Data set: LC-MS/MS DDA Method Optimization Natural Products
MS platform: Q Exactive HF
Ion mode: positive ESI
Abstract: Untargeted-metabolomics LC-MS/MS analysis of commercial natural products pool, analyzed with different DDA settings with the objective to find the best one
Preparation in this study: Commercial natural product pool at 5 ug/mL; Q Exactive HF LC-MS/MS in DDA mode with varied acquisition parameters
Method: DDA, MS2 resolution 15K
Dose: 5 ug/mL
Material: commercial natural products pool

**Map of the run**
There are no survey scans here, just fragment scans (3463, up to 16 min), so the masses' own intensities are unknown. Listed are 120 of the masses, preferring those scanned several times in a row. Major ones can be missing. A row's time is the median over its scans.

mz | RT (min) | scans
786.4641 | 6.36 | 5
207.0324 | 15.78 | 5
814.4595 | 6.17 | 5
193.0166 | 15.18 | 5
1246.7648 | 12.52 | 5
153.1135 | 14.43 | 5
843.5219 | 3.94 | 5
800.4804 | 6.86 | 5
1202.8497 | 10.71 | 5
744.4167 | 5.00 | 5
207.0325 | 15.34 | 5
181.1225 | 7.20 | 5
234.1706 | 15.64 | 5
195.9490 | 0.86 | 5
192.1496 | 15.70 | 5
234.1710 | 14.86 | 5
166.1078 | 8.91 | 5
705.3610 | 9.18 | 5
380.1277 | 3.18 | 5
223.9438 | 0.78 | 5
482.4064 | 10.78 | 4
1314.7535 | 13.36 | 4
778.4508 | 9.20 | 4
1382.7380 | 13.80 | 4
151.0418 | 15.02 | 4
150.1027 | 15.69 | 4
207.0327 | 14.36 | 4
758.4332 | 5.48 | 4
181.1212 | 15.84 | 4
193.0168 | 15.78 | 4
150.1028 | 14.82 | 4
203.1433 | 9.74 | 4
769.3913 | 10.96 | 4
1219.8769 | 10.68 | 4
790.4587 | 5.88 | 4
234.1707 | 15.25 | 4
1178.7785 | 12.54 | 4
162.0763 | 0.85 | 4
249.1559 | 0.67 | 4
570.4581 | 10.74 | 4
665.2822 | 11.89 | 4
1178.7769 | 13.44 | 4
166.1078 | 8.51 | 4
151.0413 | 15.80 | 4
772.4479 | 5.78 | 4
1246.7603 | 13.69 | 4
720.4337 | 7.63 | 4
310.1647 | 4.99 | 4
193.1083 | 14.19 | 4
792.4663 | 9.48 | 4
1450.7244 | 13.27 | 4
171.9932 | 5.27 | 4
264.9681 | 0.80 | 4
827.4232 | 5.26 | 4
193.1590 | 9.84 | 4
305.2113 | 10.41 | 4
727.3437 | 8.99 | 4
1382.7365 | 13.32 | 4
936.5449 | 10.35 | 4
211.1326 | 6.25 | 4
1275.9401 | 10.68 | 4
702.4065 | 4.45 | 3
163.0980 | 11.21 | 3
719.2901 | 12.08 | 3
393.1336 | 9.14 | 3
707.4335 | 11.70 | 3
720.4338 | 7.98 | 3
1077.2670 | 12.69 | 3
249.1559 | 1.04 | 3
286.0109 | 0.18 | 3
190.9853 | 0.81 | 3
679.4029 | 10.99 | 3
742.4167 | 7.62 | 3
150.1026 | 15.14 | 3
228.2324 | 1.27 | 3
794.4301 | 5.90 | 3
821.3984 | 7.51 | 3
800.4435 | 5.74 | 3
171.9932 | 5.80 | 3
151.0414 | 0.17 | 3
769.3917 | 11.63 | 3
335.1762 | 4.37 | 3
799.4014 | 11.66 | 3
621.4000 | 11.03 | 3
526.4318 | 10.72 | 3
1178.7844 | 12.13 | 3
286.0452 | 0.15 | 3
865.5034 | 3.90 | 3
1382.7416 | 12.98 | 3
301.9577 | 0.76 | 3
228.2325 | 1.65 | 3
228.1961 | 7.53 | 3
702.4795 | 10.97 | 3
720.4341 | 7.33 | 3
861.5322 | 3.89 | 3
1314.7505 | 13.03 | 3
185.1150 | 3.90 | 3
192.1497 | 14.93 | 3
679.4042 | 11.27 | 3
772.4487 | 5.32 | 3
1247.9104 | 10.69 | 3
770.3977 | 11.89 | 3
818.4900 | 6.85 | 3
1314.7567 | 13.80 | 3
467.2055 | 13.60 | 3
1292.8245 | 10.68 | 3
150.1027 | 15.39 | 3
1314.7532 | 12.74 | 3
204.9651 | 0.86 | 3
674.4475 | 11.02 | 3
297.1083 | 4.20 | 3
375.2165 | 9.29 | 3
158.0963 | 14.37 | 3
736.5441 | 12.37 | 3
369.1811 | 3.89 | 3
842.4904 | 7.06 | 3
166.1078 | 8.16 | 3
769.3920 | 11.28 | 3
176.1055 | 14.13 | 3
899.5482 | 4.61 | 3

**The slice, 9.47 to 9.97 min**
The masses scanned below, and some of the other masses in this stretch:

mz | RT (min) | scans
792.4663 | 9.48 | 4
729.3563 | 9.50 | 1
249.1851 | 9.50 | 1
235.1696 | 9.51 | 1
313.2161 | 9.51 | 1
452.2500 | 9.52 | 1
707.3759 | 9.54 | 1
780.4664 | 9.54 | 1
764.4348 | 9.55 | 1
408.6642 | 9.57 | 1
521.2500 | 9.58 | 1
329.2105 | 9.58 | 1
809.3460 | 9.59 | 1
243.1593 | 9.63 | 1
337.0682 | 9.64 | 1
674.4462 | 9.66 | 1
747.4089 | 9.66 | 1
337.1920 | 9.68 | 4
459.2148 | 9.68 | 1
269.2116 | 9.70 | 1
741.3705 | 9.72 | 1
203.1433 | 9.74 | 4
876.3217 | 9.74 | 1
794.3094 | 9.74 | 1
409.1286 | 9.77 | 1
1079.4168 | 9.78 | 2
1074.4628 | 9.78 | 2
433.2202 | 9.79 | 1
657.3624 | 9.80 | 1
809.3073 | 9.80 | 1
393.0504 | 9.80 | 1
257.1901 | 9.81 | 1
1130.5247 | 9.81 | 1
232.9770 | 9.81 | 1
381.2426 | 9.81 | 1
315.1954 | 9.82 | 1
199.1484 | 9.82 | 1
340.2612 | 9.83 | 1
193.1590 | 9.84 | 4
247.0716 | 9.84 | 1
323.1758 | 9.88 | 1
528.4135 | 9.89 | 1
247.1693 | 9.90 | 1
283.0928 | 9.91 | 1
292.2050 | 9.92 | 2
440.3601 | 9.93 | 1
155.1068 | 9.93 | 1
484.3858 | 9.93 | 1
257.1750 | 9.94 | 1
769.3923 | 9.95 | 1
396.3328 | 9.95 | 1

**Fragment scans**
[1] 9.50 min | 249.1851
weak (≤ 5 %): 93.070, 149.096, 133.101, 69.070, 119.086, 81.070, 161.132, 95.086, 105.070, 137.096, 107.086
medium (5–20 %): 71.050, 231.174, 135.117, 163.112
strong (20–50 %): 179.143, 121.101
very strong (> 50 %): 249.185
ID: The ion is C16H25O2+. Confidence 0.99.
Fragment ions: 69.070 C5H9+; 71.050 C4H7O+; 81.070 C6H9+; 93.070 C7H9+; 95.086 C7H11+; 105.070 C8H9+; 107.086 C8H11+; 119.086 C9H11+; 121.101 C9H13+; 133.101 C10H13+; 135.117 C10H15+; 137.096 C9H13O+; 149.096 C10H13O+; 161.132 C12H17+ (loss of C4H8O2); 163.112 C11H15O+ (loss of C5H10O); 179.143 C12H19O+ (loss of C4H6O); 231.174 C16H23O+ (loss of H2O); 249.185 C16H25O2+ (precursor)

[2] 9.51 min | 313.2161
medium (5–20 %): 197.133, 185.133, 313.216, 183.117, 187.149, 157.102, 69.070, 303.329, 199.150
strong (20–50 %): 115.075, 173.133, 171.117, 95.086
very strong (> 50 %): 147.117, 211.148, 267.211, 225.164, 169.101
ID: The ion is C21H29O2+. Confidence 1.00. Likely class: Prenol lipids.
Fragment ions: 69.070 C5H9+; 95.086 C7H11+; 115.075 C6H11O2+; 147.117 C11H15+; 157.102 C12H13+; 169.101 C13H13+; 171.117 C13H15+; 173.133 C13H17+; 183.117 C14H15+; 185.133 C14H17+; 187.149 C14H19+; 197.133 C15H17+; 211.148 C16H19+; 225.164 C17H21+ (loss of C4H8O2); 267.211 C20H27+ (loss of CH2O2); 313.216 C21H29O2+ (precursor)

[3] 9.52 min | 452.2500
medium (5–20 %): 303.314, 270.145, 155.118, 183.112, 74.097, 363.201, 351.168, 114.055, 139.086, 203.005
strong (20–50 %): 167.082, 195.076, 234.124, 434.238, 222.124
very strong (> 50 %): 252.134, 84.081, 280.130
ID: The ion is C21H34N5O6+. Confidence 0.99.
Fragment ions: 74.097 C4H12N+; 84.081 C5H10N+; 114.055 C5H8NO2+; 139.086 C7H11N2O+; 155.118 C8H15N2O+; 167.082 C8H11N2O2+; 183.112 C9H15N2O2+; 195.076 C7H9N5O2+•; 203.005 C4H3N4O6+; 222.124 C11H16N3O2+; 234.124 C12H16N3O2+; 252.134 C12H18N3O3+; 270.145 C12H20N3O4+; 280.130 C13H18N3O4+

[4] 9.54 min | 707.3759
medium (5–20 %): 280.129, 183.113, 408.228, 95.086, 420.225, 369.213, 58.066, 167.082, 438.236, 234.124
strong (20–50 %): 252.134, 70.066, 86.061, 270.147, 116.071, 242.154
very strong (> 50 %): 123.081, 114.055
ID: C37H51N6O8+; most likely C37H50N6O8 as [M+H]+. No structure assigned. Confidence 0.96. Likely class: Peptidomimetics.
Fragment ions: 58.066 C3H8N+; 70.066 C4H8N+; 86.061 C4H8NO+; 95.086 C7H11+; 114.055 C5H8NO2+; 116.071 C5H10NO2+; 123.081 C8H11O+; 167.082 C8H11N2O2+; 183.113 C9H15N2O2+; 234.124 C12H16N3O2+; 242.154 C16H20NO+; 252.134 C12H18N3O3+; 280.129 C13H18N3O4+; 369.213 C17H29N4O5+; 408.228 C24H30N3O3+; 420.225 C20H30N5O5+; 438.236 C20H32N5O6+
Chance of each structure for C37H50N6O8 [M+H]+: CCCC=CC=CC(=O)NC(Cc1ccccc1)C(=O)NC1COC(=O)C2CCCN2C(=O)C(C)NC(=O)C(C)N(C)C(=O)C2CCCN2C1=O (in silico), p=19%; not listed, p=81%

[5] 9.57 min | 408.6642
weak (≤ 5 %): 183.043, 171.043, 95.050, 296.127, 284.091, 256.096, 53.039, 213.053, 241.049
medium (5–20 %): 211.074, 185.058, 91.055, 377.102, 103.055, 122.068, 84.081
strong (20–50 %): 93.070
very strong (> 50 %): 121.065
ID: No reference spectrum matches. No formula scored well. By mass alone: 121.065 C8H9O+, 103.055 C8H7+, 93.070 C7H9+, 91.055 C7H7+, 84.081 C5H10N+.

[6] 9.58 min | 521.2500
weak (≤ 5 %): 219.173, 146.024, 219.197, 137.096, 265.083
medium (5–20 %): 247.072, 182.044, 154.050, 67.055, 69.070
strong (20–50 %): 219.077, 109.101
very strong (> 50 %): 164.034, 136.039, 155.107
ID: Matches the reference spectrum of Antimycin A3. Formula C26H36N2O9, ion [M+H]+, structure CCCCC1C(=O)OC(C)C(NC(=O)c2cccc(NC=O)c2O)C(=O)OC(C)C1OC(=O)CC(C)C. Compound class: Benzene and substituted derivatives.
Fragment ions: 67.055 C5H7+; 109.101 C8H13+; 136.039 C7H6NO2+ (*c1cccc(NC=O)c1O); 154.050 C7H8NO3+; 155.107 C9H15O2+; 164.034 C8H6NO3+ (*C(=O)c1cccc(NC=O)c1O); 182.044 C8H8NO4+; 219.077 C11H11N2O3+; 247.072 C12H11N2O4+; 265.083 C12H13N2O5+

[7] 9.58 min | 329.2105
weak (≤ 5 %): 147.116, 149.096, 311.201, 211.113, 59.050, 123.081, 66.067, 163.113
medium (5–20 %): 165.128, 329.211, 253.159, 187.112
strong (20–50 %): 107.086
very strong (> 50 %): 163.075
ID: The ion is C21H29O3+. Confidence 1.00.
Fragment ions: 107.086 C8H11+; 163.075 C10H11O2+; 165.128 C11H17O+; 187.112 C13H15O+; 253.159 C18H21O+ (loss of C3H8O2); 329.211 C21H29O3+ (precursor)

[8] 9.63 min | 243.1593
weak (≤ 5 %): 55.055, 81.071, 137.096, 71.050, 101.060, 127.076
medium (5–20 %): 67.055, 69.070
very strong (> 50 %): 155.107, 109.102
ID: C13H23O4+; most likely C13H22O4 as [M+H]+. No structure assigned. Confidence 0.97.
Fragment ions: 55.055 C4H7+; 67.055 C5H7+; 69.070 C5H9+; 81.071 C6H9+; 109.102 C8H13+; 137.096 C9H13O+; 155.107 C9H15O2+ (loss of C4H8O2)
Chance of each structure for C13H22O4 [M+H]+: (4-butyl-2-methyl-5-oxooxolan-3-yl) 2-methylpropanoate, CCCCC1C(=O)OC(C)C1OC(=O)C(C)C, p=25%; not listed, p=75%

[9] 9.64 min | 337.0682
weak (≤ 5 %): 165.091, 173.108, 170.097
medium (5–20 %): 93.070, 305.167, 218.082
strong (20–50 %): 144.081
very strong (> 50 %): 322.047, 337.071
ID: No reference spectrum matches. No formula scored well. By mass alone: 144.081 C10H10N+, 93.070 C7H9+.

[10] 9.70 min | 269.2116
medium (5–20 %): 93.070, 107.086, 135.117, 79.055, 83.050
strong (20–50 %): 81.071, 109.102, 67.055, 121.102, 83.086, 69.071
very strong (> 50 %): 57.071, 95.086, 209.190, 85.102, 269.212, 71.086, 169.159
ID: The ion is C16H29O3+. Confidence 1.00.
Fragment ions: 57.071 C4H9+; 67.055 C5H7+; 69.071 C5H9+; 71.086 C5H11+; 79.055 C6H7+; 81.071 C6H9+; 83.050 C5H7O+; 83.086 C6H11+; 85.102 C6H13+; 93.070 C7H9+; 95.086 C7H11+; 107.086 C8H11+; 109.102 C8H13+; 121.102 C9H13+; 135.117 C10H15+; 169.159 C11H21O+; 209.190 C14H25O+ (loss of C2H4O2); 269.212 C16H29O3+ (precursor)

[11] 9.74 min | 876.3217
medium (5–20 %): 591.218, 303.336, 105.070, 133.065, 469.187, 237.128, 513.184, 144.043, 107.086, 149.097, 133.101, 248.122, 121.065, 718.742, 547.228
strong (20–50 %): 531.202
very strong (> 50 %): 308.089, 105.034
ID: C47H51NNaO14+; most likely C47H51NO14 as [M+Na]+. No structure assigned. Confidence 0.95. Likely class: Prenol lipids.
Fragment ions: 105.034 C7H5O+; 105.070 C8H9+; 107.086 C8H11+; 121.065 C8H9O+; 133.065 C9H9O+; 133.101 C10H13+; 144.043 C7H7NNaO+; 149.097 C10H13O+; 237.128 C17H17O+; 308.089 C16H15NNaO4+; 469.187 C26H29O8+; 513.184 C36H26NaO2+; 531.202 C31H31O8+; 547.228 C39H31O3+

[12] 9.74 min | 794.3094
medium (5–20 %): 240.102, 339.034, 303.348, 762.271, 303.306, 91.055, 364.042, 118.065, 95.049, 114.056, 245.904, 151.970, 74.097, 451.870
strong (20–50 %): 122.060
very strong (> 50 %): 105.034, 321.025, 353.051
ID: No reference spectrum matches. No formula scored well. By mass alone: 122.060 C7H8NO+, 118.065 C8H8N+, 114.056 C5H8NO2+, 95.049 C6H7O+, 91.055 C7H7+.

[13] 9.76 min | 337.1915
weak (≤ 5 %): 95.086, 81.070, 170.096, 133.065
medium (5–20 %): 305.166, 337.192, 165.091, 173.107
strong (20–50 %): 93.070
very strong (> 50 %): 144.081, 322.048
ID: The ion is C21H25N2O2+. Confidence 0.99.
Fragment ions: 81.070 C6H9+; 93.070 C7H9+; 95.086 C7H11+; 144.081 C10H10N+; 165.091 C10H13O2+; 170.096 C12H12N+; 173.107 C11H13N2+; 305.166 C20H21N2O+ (loss of CH4O); 337.192 C21H25N2O2+ (precursor)

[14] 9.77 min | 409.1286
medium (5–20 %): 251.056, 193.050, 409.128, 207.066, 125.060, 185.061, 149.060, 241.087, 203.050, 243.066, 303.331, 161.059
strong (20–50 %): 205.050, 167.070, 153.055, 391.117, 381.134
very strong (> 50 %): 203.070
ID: The ion is C23H21O7+. Confidence 1.00.
Fragment ions: 125.060 C7H9O2+; 149.060 C9H9O2+; 153.055 C8H9O3+; 161.059 C10H9O2+; 167.070 C9H11O3+; 185.061 C12H9O2+; 193.050 C10H9O4+; 203.070 C12H11O3+; 205.050 C11H9O4+; 207.066 C11H11O4+; 241.087 C15H13O3+; 243.066 C14H11O4+; 251.056 C12H11O6+; 381.134 C22H21O6+ (loss of CO); 391.117 C23H19O6+ (loss of H2O); 409.128 C23H21O7+ (precursor)

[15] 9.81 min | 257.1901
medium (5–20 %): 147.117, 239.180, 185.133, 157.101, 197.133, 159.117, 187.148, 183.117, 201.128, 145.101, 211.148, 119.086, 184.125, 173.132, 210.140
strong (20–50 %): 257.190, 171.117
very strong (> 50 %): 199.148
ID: The ion is C18H25O+. Confidence 0.99.
Fragment ions: 119.086 C9H11+; 145.101 C11H13+; 147.117 C11H15+; 157.101 C12H13+; 159.117 C12H15+ (loss of C6H10O); 171.117 C13H15+ (loss of C5H10O); 173.132 C13H17+ (loss of C5H8O); 183.117 C14H15+ (loss of C4H10O); 185.133 C14H17+ (loss of C4H8O); 187.148 C14H19+ (loss of C4H6O); 197.133 C15H17+ (loss of C3H8O); 199.148 C15H19+ (loss of C3H6O); 201.128 C14H17O+ (loss of C4H8); 211.148 C16H19+ (loss of C2H6O); 239.180 C18H23+ (loss of H2O); 257.190 C18H25O+ (precursor)

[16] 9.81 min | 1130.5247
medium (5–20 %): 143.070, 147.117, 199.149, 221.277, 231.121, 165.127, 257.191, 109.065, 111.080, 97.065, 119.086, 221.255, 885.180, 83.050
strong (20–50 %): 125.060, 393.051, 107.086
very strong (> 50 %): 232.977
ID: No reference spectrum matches. No formula scored well. By mass alone: 147.117 C11H15+, 143.070 C7H11O3+, 125.060 C7H9O2+, 119.086 C9H11+, 111.080 C7H11O+, 109.065 C7H9O+, 107.086 C8H11+, 97.065 C6H9O+, 83.050 C5H7O+.

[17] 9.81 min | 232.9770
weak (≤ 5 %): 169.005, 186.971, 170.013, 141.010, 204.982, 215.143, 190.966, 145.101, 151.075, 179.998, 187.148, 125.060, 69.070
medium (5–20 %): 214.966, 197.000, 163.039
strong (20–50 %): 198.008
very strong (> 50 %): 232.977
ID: C9H7Cl2O3+; most likely C9H6Cl2O3 as [M+H]+. No structure assigned. Confidence 0.94.
Fragment ions: 141.010 C7H6ClO+ (loss of C2HClO2); 163.039 C9H7O3+ (loss of Cl2); 169.005 C8H6ClO2+ (loss of CHClO); 186.971 C8H5Cl2O+ (loss of CH2O2); 190.966 C7H5Cl2O2+ (loss of C2H2O); 197.000 C9H6ClO3+ (loss of HCl); 198.008 C9H7ClO3+•; 204.982 C8H7Cl2O2+ (loss of CO); 214.966 C9H5Cl2O2+ (loss of H2O); 232.977 C9H7Cl2O3+ (precursor)

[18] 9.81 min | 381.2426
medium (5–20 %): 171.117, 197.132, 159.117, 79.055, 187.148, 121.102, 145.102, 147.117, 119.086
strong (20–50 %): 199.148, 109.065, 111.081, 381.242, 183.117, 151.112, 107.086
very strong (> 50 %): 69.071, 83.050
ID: The ion is C25H33O3+. Confidence 1.00.
Fragment ions: 69.071 C5H9+; 79.055 C6H7+; 83.050 C5H7O+; 107.086 C8H11+; 109.065 C7H9O+; 111.081 C7H11O+; 119.086 C9H11+; 121.102 C9H13+; 145.102 C11H13+; 147.117 C11H15+; 151.112 C10H15O+; 159.117 C12H15+; 171.117 C13H15+; 183.117 C14H15+; 187.148 C14H19+; 197.132 C15H17+; 199.148 C15H19+; 381.242 C25H33O3+ (precursor)

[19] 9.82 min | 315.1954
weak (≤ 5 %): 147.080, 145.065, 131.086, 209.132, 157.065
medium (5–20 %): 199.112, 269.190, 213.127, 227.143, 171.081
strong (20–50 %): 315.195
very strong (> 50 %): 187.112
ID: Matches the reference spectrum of 1,4a-dimethyl-9-oxo-7-propan-2-yl-3,4,10,10a-tetrahydro-2H-phenanthrene-1-carboxylic acid. Formula C20H26O3, ion [M+H]+, structure CC(C)c1ccc2c(c1)C(=O)CC1C(C)(C(=O)O)CCCC21C. (Lipids and lipid-like molecules > Prenol lipids).
Fragment ions: 131.086 C10H11+; 145.065 C10H9O+; 147.080 C10H11O+; 171.081 C12H11O+; 187.112 C13H15O+; 199.112 C14H15O+; 209.132 C16H17+; 213.127 C15H17O+; 227.143 C16H19O+ (loss of C4H8O2); 269.190 C19H25O+ (loss of CH2O2); 315.195 C20H27O3+ (precursor)

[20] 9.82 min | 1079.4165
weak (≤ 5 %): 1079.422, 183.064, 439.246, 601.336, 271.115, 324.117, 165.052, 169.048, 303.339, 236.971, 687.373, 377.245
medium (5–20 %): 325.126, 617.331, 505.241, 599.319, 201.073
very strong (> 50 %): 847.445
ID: Putatively Fidaxomicin (C52H74Cl2O18, [M+Na]+): CCc1c(Cl)c(O)c(Cl)c(O)c1C(=O)OC1C(C)OC(OCC2=CC=CCC(O)C(C)=CC(CC)C(OC3OC(C)(C)C(OC(=O)C(C)C)C(O)C3O)C(C)=CC(C)=CCC(C(C)O)OC2=O)C(OC)C1O Regioisomers cannot be ruled out by MS2. Class: Macrolides and analogues.
Fragment ions: 165.052 C7H10NaO3+; 169.048 C6H10NaO4+; 183.064 C7H12NaO4+; 201.073 C7H14NaO5+; 271.115 C11H20NaO6+; 325.126 C14H22NaO7+; 1079.422 C52H74Cl2NaO18+ (precursor)

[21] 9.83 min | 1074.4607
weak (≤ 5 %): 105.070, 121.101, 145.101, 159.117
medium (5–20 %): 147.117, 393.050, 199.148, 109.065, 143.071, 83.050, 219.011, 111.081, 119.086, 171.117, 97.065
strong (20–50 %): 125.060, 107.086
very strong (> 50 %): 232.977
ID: Appears at about the same time as scan 20, and together they fit one molecule, C52H74Cl2O18, as [M+Na]+ there and [M+NH4]+ here. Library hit: Fidaxomicin; C52H74Cl2O18; [M+NH4]+; CC1=CC(C)=CCC(C(C)O)OC(=O)C(COC2OC(C)C(OC(=O)c3c(O)c(Cl)c(O)c(Cl)c3CC)C(O)C2OC)=CC=CCC(O)C(C)=CC(CC)C1OC1OC(C)(C)C(OC(=O)C(C)C)C(O)C1O. Stereochemistry is not determined. (Macrolides and analogues).
Fragment ions: 83.050 C5H7O+; 97.065 C6H9O+; 105.070 C8H9+; 107.086 C8H11+; 109.065 C7H9O+; 111.081 C7H11O+; 119.086 C9H11+; 121.101 C9H13+; 125.060 C7H9O2+; 143.071 C7H11O3+; 145.101 C11H13+; 147.117 C11H15+; 159.117 C12H15+; 171.117 C13H15+; 199.148 C15H19+; 232.977 C9H7Cl2O3+; 393.050 C16H19Cl2O7+

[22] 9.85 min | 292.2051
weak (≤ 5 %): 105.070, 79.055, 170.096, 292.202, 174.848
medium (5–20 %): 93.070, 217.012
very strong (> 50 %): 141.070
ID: The ion is C21H26N+. Confidence 1.00. Likely class: Naphthalenes.
Fragment ions: 93.070 C7H9+; 141.070 C11H9+

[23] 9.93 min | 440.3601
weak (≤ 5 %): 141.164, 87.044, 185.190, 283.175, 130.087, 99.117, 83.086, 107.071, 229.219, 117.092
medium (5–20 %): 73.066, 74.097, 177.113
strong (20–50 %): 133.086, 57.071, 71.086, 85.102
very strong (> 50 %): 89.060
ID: Tentatively CCCCCCCCCCOCCOCCOCCOCCOCCOCCO or a related isomer (C22H46O7, [M+NH4]+). Confidence 0.63. Likely class: Organooxygen compounds.
Fragment ions: 57.071 C4H9+; 71.086 C5H11+; 73.066 C4H9O+; 85.102 C6H13+; 89.060 C4H9O2+; 133.086 C6H13O3+; 177.113 C8H17O4+

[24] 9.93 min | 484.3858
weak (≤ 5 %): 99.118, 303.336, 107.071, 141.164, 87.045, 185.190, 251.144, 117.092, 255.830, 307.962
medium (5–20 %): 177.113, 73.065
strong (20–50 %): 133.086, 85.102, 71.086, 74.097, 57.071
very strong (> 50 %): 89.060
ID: The ion is C24H54NO8+. Confidence 1.00. Likely class: Organooxygen compounds.
Fragment ions: 57.071 C4H9+; 71.086 C5H11+; 73.065 C4H9O+; 85.102 C6H13+; 89.060 C4H9O2+; 99.118 C7H15+; 133.086 C6H13O3+; 177.113 C8H17O4+

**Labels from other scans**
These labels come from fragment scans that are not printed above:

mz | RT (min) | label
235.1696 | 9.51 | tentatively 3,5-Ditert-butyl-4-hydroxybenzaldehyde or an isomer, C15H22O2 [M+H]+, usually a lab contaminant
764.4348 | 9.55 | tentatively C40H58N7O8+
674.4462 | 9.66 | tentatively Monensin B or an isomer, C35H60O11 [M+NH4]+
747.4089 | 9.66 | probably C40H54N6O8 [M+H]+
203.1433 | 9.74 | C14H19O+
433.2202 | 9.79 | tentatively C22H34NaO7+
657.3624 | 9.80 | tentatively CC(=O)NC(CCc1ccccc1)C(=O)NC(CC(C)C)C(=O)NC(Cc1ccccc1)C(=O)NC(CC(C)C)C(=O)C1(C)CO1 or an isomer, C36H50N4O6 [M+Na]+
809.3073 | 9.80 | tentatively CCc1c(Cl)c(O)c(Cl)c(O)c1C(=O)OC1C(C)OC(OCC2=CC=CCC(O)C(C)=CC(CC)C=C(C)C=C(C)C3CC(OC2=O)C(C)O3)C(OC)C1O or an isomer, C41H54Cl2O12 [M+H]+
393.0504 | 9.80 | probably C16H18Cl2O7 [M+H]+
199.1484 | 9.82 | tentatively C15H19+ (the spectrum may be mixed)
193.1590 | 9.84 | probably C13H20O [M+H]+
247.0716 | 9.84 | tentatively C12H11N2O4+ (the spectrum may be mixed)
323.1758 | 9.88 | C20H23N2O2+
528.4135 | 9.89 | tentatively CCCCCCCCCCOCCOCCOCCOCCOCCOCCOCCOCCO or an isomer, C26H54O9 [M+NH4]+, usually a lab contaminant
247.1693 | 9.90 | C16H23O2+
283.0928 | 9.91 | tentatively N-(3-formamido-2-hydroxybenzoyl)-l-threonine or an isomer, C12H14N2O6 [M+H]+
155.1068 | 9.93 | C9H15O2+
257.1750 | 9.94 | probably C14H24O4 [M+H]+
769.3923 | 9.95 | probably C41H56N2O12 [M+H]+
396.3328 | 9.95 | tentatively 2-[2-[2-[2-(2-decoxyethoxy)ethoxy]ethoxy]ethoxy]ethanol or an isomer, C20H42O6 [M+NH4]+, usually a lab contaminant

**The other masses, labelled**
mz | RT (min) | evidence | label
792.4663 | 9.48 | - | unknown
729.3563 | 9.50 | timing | probably [M+Na]+ of the molecule that gives 707.3759 (C37H50N6O8)
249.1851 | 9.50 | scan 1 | C16H25O2+
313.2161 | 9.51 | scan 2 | C21H29O2+
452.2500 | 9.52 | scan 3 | C21H34N5O6+
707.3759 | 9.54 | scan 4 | probably C37H50N6O8 [M+H]+
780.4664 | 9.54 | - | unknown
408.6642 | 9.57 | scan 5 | unknown
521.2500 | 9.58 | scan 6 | putatively Antimycin A3, C26H36N2O9 [M+H]+
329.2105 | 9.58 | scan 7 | C21H29O3+
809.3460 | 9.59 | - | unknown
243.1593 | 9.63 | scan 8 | probably C13H22O4 [M+H]+
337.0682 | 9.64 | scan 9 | unknown
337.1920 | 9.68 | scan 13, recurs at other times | C21H25N2O2+ (perhaps background, or a peak's tail)
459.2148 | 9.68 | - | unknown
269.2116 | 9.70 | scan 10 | C16H29O3+
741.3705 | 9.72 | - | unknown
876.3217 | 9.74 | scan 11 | probably C47H51NO14 [M+Na]+
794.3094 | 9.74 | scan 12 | unknown
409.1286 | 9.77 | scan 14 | C23H21O7+
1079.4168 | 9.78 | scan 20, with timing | probably [M+Na]+ of the molecule that gives 1074.4628 (putatively Fidaxomicin or an isomer)
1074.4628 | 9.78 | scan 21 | putatively Fidaxomicin or an isomer, C52H74Cl2O18 [M+NH4]+
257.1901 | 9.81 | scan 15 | C18H25O+
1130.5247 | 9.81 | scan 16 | unknown
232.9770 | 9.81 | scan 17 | probably C9H6Cl2O3 [M+H]+
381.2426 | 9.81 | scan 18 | C25H33O3+
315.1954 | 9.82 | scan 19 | putatively 1,4a-dimethyl-9-oxo-7-propan-2-yl-3,4,10,10a-tetrahydro-2H-phenanthrene-1-carboxylic acid, C20H26O3 [M+H]+
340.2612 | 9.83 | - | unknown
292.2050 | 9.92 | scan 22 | C21H26N+
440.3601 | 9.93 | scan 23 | tentatively CCCCCCCCCCOCCOCCOCCOCCOCCOCCO or an isomer, C22H46O7 [M+NH4]+, usually a lab contaminant
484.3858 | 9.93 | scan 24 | C24H54NO8+

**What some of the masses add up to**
- At 9.54 min, 2 masses probably come from one molecule, C37H50N6O8: 707.3759 [M+H]+ and 729.3563 [M+Na]+.
- At 9.78 min, 2 masses probably come from one molecule, putatively Fidaxomicin or an isomer (C52H74Cl2O18): 1074.4628 [M+NH4]+ and 1079.4168 [M+Na]+.